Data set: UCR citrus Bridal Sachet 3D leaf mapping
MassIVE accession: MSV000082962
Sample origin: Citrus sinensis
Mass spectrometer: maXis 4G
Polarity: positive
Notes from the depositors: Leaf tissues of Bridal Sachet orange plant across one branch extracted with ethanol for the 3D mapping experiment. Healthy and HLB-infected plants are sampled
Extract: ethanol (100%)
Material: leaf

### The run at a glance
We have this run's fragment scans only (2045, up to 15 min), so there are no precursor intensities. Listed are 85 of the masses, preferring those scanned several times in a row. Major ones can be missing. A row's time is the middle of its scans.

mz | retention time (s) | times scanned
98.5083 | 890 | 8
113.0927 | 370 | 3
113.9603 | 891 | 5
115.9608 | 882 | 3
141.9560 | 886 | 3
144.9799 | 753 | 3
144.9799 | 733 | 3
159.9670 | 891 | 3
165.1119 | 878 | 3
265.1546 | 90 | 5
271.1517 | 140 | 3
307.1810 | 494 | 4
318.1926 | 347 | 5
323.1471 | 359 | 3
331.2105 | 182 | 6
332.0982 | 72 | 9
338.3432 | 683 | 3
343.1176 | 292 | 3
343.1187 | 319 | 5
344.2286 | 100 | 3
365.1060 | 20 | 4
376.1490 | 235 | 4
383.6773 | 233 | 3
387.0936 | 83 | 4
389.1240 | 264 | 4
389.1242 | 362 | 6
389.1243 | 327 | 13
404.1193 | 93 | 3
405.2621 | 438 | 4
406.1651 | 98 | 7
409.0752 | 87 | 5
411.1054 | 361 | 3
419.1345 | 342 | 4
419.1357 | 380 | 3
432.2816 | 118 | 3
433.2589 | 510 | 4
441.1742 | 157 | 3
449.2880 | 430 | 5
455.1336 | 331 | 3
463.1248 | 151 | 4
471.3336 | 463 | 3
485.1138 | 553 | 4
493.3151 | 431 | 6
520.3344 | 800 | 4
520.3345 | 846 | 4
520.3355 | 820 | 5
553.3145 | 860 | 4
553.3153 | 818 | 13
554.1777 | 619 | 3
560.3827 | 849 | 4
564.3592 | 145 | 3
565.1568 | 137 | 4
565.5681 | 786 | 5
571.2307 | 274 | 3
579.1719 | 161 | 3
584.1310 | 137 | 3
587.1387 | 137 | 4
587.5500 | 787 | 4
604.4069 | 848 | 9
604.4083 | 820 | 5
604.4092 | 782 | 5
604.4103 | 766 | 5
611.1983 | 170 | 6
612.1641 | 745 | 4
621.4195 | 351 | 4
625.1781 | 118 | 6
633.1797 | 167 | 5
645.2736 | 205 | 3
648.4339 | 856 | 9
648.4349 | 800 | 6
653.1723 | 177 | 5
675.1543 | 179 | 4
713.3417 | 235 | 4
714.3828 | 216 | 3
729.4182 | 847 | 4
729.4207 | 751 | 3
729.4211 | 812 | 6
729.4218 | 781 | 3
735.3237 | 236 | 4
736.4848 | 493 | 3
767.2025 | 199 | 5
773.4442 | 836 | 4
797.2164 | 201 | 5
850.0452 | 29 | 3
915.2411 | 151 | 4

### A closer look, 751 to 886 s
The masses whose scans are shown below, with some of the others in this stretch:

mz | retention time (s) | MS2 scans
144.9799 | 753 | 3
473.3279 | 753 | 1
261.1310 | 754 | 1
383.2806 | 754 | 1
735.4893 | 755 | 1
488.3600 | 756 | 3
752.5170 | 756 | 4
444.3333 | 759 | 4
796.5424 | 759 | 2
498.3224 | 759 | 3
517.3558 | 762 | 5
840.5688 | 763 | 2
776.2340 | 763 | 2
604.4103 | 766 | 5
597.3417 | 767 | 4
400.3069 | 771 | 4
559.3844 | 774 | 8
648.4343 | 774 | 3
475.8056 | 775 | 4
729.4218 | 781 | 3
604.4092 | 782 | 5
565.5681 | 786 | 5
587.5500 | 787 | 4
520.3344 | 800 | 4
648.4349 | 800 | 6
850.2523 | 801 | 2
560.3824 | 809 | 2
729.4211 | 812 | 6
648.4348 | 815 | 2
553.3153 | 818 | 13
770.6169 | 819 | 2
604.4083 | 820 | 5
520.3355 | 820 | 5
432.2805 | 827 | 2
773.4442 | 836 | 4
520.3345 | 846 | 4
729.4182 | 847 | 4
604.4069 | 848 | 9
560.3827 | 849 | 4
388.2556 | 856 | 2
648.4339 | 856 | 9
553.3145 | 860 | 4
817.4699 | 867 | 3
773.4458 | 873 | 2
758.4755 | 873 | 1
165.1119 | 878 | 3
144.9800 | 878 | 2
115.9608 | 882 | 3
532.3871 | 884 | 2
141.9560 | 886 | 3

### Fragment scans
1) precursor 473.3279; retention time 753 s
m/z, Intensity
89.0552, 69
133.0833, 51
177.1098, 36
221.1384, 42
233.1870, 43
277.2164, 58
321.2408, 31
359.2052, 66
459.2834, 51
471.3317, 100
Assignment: Ion formula probably C26H47O7+. What was isolated is the M+2 isotope of that ion. Estimated probability 0.68.

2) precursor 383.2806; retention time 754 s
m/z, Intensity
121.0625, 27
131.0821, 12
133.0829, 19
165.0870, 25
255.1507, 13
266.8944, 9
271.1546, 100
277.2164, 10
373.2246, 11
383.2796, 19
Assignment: Ion C22H39O5+, likely [M+H]+ of C22H38O5; structure open. A better scan would help confirm this. Estimated probability 0.81.
Peak formulas, by exact mass: 271.1546 C14H23O5+ | 277.2164 C18H29O2+ | 383.2796 precursor

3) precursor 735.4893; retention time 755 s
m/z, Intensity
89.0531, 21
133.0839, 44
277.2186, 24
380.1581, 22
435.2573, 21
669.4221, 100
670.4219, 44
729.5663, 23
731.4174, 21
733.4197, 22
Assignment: Ion formula probably C38H71O13+. A better scan would help confirm this. Some main peaks are unassigned, so the spectrum may be mixed.

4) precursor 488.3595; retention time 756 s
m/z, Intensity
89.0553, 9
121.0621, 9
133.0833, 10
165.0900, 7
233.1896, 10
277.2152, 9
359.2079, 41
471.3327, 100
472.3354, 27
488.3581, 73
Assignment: Likely CC(C)(C)CC(C)(C)c1ccc(OCCOCCOCCOCCOCCOCCO)cc1 (C26H46O7, [M+NH4]+). Estimated probability 0.76. Class: Benzene and substituted derivatives.
Peak formulas, by exact mass: 165.0900 C10H13O2+ | 233.1896 C16H25O+ (*CCOc1ccc(C(C)(C)CC(C)(C)C)cc1) | 359.2079 C18H31O7+ (*c1ccc(OCCOCCOCCOCCOCCOCCO)cc1) | 471.3327 C26H47O7+ | 488.3581 precursor
Candidates for C26H46O7 [M+NH4]+, with the chance of each: CC(C)(C)CC(C)(C)c1ccc(OCCOCCOCCOCCOCCOCCO)cc1 (76%) | other (24%)

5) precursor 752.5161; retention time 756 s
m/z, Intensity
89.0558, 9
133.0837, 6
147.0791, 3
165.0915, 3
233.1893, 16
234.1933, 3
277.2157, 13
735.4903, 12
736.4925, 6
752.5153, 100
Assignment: [M+NH4]+ of C38H70O13; a weak lead is CC(C)(C)CC(C)(C)c1ccc(OCCOCCOCCOCCOCCOCCOCCOCCOCCOCCOCCOCCO)cc1 or something close to it. Estimated probability 0.51.
Peak formulas, by exact mass: 147.0791 C10H11O+ | 165.0915 C10H13O2+ | 233.1893 C16H25O+ | 277.2157 C18H29O2+ | 735.4903 C38H71O13+ | 752.5153 precursor
Candidates for C38H70O13 [M+NH4]+, with the chance of each: CC(C)(C)CC(C)(C)c1ccc(OCCOCCOCCOCCOCCOCCOCCOCCOCCOCCOCCOCCO)cc1 (32%) | CCCCCCCCc1ccc(OCCOCCOCCOCCOCCOCCOCCOCCOCCOCCOCCOCCO)cc1 (8%) | other (60%)

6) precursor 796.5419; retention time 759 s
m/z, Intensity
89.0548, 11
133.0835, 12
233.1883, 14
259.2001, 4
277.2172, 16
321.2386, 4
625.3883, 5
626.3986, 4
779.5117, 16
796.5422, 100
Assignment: Ion formula probably C40H78NO14+. Estimated probability 0.85.
Peak formulas, by exact mass: 233.1883 C16H25O+ | 277.2172 C18H29O2+ | 321.2386 C20H33O3+ | 779.5117 C40H75O14+ | 796.5422 precursor

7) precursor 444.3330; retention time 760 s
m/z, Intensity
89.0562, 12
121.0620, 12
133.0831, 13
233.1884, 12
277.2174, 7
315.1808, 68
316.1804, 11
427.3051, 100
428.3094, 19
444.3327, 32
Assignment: Likely CC(C)(C)CC(C)(C)c1ccc(OCCOCCOCCOCCOCCO)cc1 (C24H42O6, [M+NH4]+). Estimated probability 0.75.
Peak formulas, by exact mass: 233.1884 C16H25O+ (*CCOc1ccc(C(C)(C)CC(C)(C)C)cc1) | 315.1808 C16H27O6+ (*c1ccc(OCCOCCOCCOCCOCCO)cc1) | 427.3051 C24H43O6+ | 444.3327 precursor
Candidates for C24H42O6 [M+NH4]+, with the chance of each: CC(C)(C)CC(C)(C)c1ccc(OCCOCCOCCOCCOCCO)cc1 (75%) | CCCCCC(C)(C)c1ccc(OCCOCCOCCOCCOCCO)cc1 (5%) | other (20%)

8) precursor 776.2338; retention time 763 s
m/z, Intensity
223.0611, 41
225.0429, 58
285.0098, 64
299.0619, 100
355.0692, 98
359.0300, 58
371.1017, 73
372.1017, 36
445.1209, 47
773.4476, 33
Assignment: Likely siloxane background ion. Estimated probability 0.95.

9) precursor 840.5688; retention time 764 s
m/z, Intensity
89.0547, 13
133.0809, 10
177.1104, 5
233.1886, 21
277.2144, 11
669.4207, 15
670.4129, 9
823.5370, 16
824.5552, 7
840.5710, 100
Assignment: Ion formula probably C42H82NO15+. Estimated probability 0.57.
Peak formulas, by exact mass: 177.1104 C8H17O4+ | 233.1886 C16H25O+ | 277.2144 C18H29O2+ | 823.5370 C42H79O15+ | 840.5710 precursor
Candidates for C42H78O15 [M+NH4]+, with the chance of each: Triton X-100.14, CC(C)(C)CC(C)(C)c1ccc(OCCOCCOCCOCCOCCOCCOCCOCCOCCOCCOCCOCCOCCOCCO)cc1 (13%) | CCCCCCCCc1ccc(OCCOCCOCCOCCOCCOCCOCCOCCOCCOCCOCCOCCOCCOCCO)cc1 (8%) | other (79%)

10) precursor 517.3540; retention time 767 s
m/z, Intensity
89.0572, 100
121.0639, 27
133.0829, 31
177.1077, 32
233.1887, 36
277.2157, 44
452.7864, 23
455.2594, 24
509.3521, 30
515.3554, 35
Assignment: Ion formula probably C31H49O6+. A better scan would help confirm this. Some main peaks are unassigned, so the spectrum may be mixed.

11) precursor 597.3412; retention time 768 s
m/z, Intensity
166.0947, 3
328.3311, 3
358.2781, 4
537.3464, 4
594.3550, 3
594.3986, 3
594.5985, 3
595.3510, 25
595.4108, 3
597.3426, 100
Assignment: Ion formula probably C30H54KO9+. Another ion of the same compound would help confirm this.

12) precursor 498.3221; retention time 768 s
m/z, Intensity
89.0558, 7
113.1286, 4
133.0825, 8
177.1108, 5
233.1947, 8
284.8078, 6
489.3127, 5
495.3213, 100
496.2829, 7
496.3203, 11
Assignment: Ion formula probably C23H48NO10+. This spectrum alone may not be enough to confirm it. Some main peaks are unassigned, so the spectrum may be mixed.

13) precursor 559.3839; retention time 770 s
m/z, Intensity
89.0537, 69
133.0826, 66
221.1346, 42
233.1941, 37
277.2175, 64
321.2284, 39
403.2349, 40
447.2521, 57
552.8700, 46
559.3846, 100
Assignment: Ion formula probably C30H55O9+. A better scan would help confirm this. Some main peaks are unassigned, so the spectrum may be mixed.

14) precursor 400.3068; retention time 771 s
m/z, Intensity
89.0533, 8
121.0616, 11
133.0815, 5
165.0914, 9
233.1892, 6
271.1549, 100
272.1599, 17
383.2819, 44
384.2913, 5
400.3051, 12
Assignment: Tentatively Triton X-45(n=4), CC(C)(C)CC(C)(C)c1ccc(OCCOCCOCCOCCO)cc1 (C22H38O5, [M+NH4]+). A better scan would help confirm this. Estimated probability 0.52.
Peak formulas, by exact mass: 165.0914 C10H13O2+ | 271.1549 C14H23O5+ | 400.3051 precursor
Candidates for C22H38O5 [M+NH4]+, with the chance of each: Triton X-45(n=4), CC(C)(C)CC(C)(C)c1ccc(OCCOCCOCCOCCO)cc1 (52%) | other (48%)

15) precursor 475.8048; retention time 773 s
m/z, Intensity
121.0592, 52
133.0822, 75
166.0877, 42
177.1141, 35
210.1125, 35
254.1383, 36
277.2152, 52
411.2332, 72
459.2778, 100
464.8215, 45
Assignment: No formula scored well. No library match.

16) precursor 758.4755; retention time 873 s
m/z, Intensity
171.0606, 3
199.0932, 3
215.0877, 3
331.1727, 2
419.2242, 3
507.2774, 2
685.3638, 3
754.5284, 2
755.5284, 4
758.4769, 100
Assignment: Composition C32H72NO18+; not identified further. Another ion of the same compound would help confirm this.

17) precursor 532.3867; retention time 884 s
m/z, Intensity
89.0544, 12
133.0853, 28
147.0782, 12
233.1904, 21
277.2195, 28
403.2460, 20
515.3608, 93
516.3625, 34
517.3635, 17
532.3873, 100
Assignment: Likely CC(C)(C)CC(C)(C)c1ccc(OCCOCCOCCOCCOCCOCCOCCO)cc1 (C28H50O8, [M+NH4]+). Estimated probability 0.70. Class: Benzene and substituted derivatives. A better scan would help confirm this.
Peak formulas, by exact mass: 233.1904 C16H25O+ (*CCOc1ccc(C(C)(C)CC(C)(C)C)cc1) | 515.3608 C28H51O8+ | 532.3873 precursor
Candidates for C28H50O8 [M+NH4]+, with the chance of each: CC(C)(C)CC(C)(C)c1ccc(OCCOCCOCCOCCOCCOCCOCCO)cc1 (70%) | CCCCCC(C)(C)c1ccc(OCCOCCOCCOCCOCCOCCOCCO)cc1 (3%) | other (27%)

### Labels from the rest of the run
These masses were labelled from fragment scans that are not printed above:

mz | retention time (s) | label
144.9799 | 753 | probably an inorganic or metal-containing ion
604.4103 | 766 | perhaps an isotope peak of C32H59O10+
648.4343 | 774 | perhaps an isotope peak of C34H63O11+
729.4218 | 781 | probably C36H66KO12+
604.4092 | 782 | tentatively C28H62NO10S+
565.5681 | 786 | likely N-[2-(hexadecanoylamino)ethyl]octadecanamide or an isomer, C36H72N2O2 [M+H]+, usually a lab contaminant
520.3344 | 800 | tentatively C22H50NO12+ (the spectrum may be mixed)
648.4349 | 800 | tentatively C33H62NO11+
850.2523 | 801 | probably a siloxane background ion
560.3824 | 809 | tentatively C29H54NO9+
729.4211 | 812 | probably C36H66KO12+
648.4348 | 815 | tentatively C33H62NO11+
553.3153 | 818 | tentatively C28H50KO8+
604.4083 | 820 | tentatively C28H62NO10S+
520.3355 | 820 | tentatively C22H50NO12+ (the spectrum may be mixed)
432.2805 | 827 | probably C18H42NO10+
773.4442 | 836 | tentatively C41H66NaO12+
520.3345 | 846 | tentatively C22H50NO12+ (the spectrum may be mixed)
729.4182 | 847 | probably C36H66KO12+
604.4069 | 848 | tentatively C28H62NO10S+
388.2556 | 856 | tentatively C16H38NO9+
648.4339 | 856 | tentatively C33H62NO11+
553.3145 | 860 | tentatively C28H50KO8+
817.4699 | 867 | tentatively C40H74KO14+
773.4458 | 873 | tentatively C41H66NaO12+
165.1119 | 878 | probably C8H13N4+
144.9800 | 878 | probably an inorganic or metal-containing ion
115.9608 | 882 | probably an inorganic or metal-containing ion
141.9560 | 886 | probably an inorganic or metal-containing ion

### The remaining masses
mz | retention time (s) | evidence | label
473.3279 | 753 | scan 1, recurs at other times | perhaps an isotope peak of C26H47O7+ (perhaps background, or a peak's tail)
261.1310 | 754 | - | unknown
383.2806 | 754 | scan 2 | probably C22H38O5 [M+H]+
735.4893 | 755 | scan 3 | tentatively C38H71O13+ (the spectrum may be mixed)
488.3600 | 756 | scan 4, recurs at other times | likely CC(C)(C)CC(C)(C)c1ccc(OCCOCCOCCOCCOCCOCCO)cc1, C26H46O7 [M+NH4]+, usually a lab contaminant (perhaps background, or a peak's tail)
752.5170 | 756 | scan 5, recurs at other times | tentatively CC(C)(C)CC(C)(C)c1ccc(OCCOCCOCCOCCOCCOCCOCCOCCOCCOCCOCCOCCO)cc1 or an isomer, C38H70O13 [M+NH4]+, usually a lab contaminant (perhaps background, or a peak's tail)
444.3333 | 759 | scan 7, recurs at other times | likely CC(C)(C)CC(C)(C)c1ccc(OCCOCCOCCOCCOCCO)cc1, C24H42O6 [M+NH4]+, usually a lab contaminant (perhaps background, or a peak's tail)
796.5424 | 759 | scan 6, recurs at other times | tentatively C40H78NO14+ (perhaps background, or a peak's tail)
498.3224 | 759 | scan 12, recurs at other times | tentatively C23H48NO10+ (the spectrum may be mixed) (perhaps background, or a peak's tail)
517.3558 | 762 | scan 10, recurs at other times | tentatively C31H49O6+ (the spectrum may be mixed) (perhaps background, or a peak's tail)
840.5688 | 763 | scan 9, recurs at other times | tentatively C42H82NO15+ (perhaps background, or a peak's tail)
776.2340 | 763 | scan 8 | probably a siloxane background ion
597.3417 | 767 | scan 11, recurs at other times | tentatively C30H54KO9+ (perhaps background, or a peak's tail)
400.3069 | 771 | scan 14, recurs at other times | tentatively Triton X-45(n=4), C22H38O5 [M+NH4]+, usually a lab contaminant (perhaps background, or a peak's tail)
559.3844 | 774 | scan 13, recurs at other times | tentatively C30H55O9+ (the spectrum may be mixed) (perhaps background, or a peak's tail)
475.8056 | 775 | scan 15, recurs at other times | unknown (perhaps background, or a peak's tail)
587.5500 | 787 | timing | probably [M+Na]+ of the molecule that gives 565.5681 (likely N-[2-(hexadecanoylamino)ethyl]octadecanamide or an isomer), usually a lab contaminant
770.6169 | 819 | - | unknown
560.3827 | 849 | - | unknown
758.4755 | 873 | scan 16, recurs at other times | probably C32H72NO18+ (perhaps background, or a peak's tail)
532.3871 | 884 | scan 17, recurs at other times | likely CC(C)(C)CC(C)(C)c1ccc(OCCOCCOCCOCCOCCOCCOCCO)cc1, C28H50O8 [M+NH4]+, usually a lab contaminant (perhaps background, or a peak's tail)

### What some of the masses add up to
- At 786 s, 2 masses probably come from one molecule, likely N-[2-(hexadecanoylamino)ethyl]octadecanamide or an isomer (C36H72N2O2), usually a lab contaminant: 565.5681 [M+H]+ and 587.5500 [M+Na]+.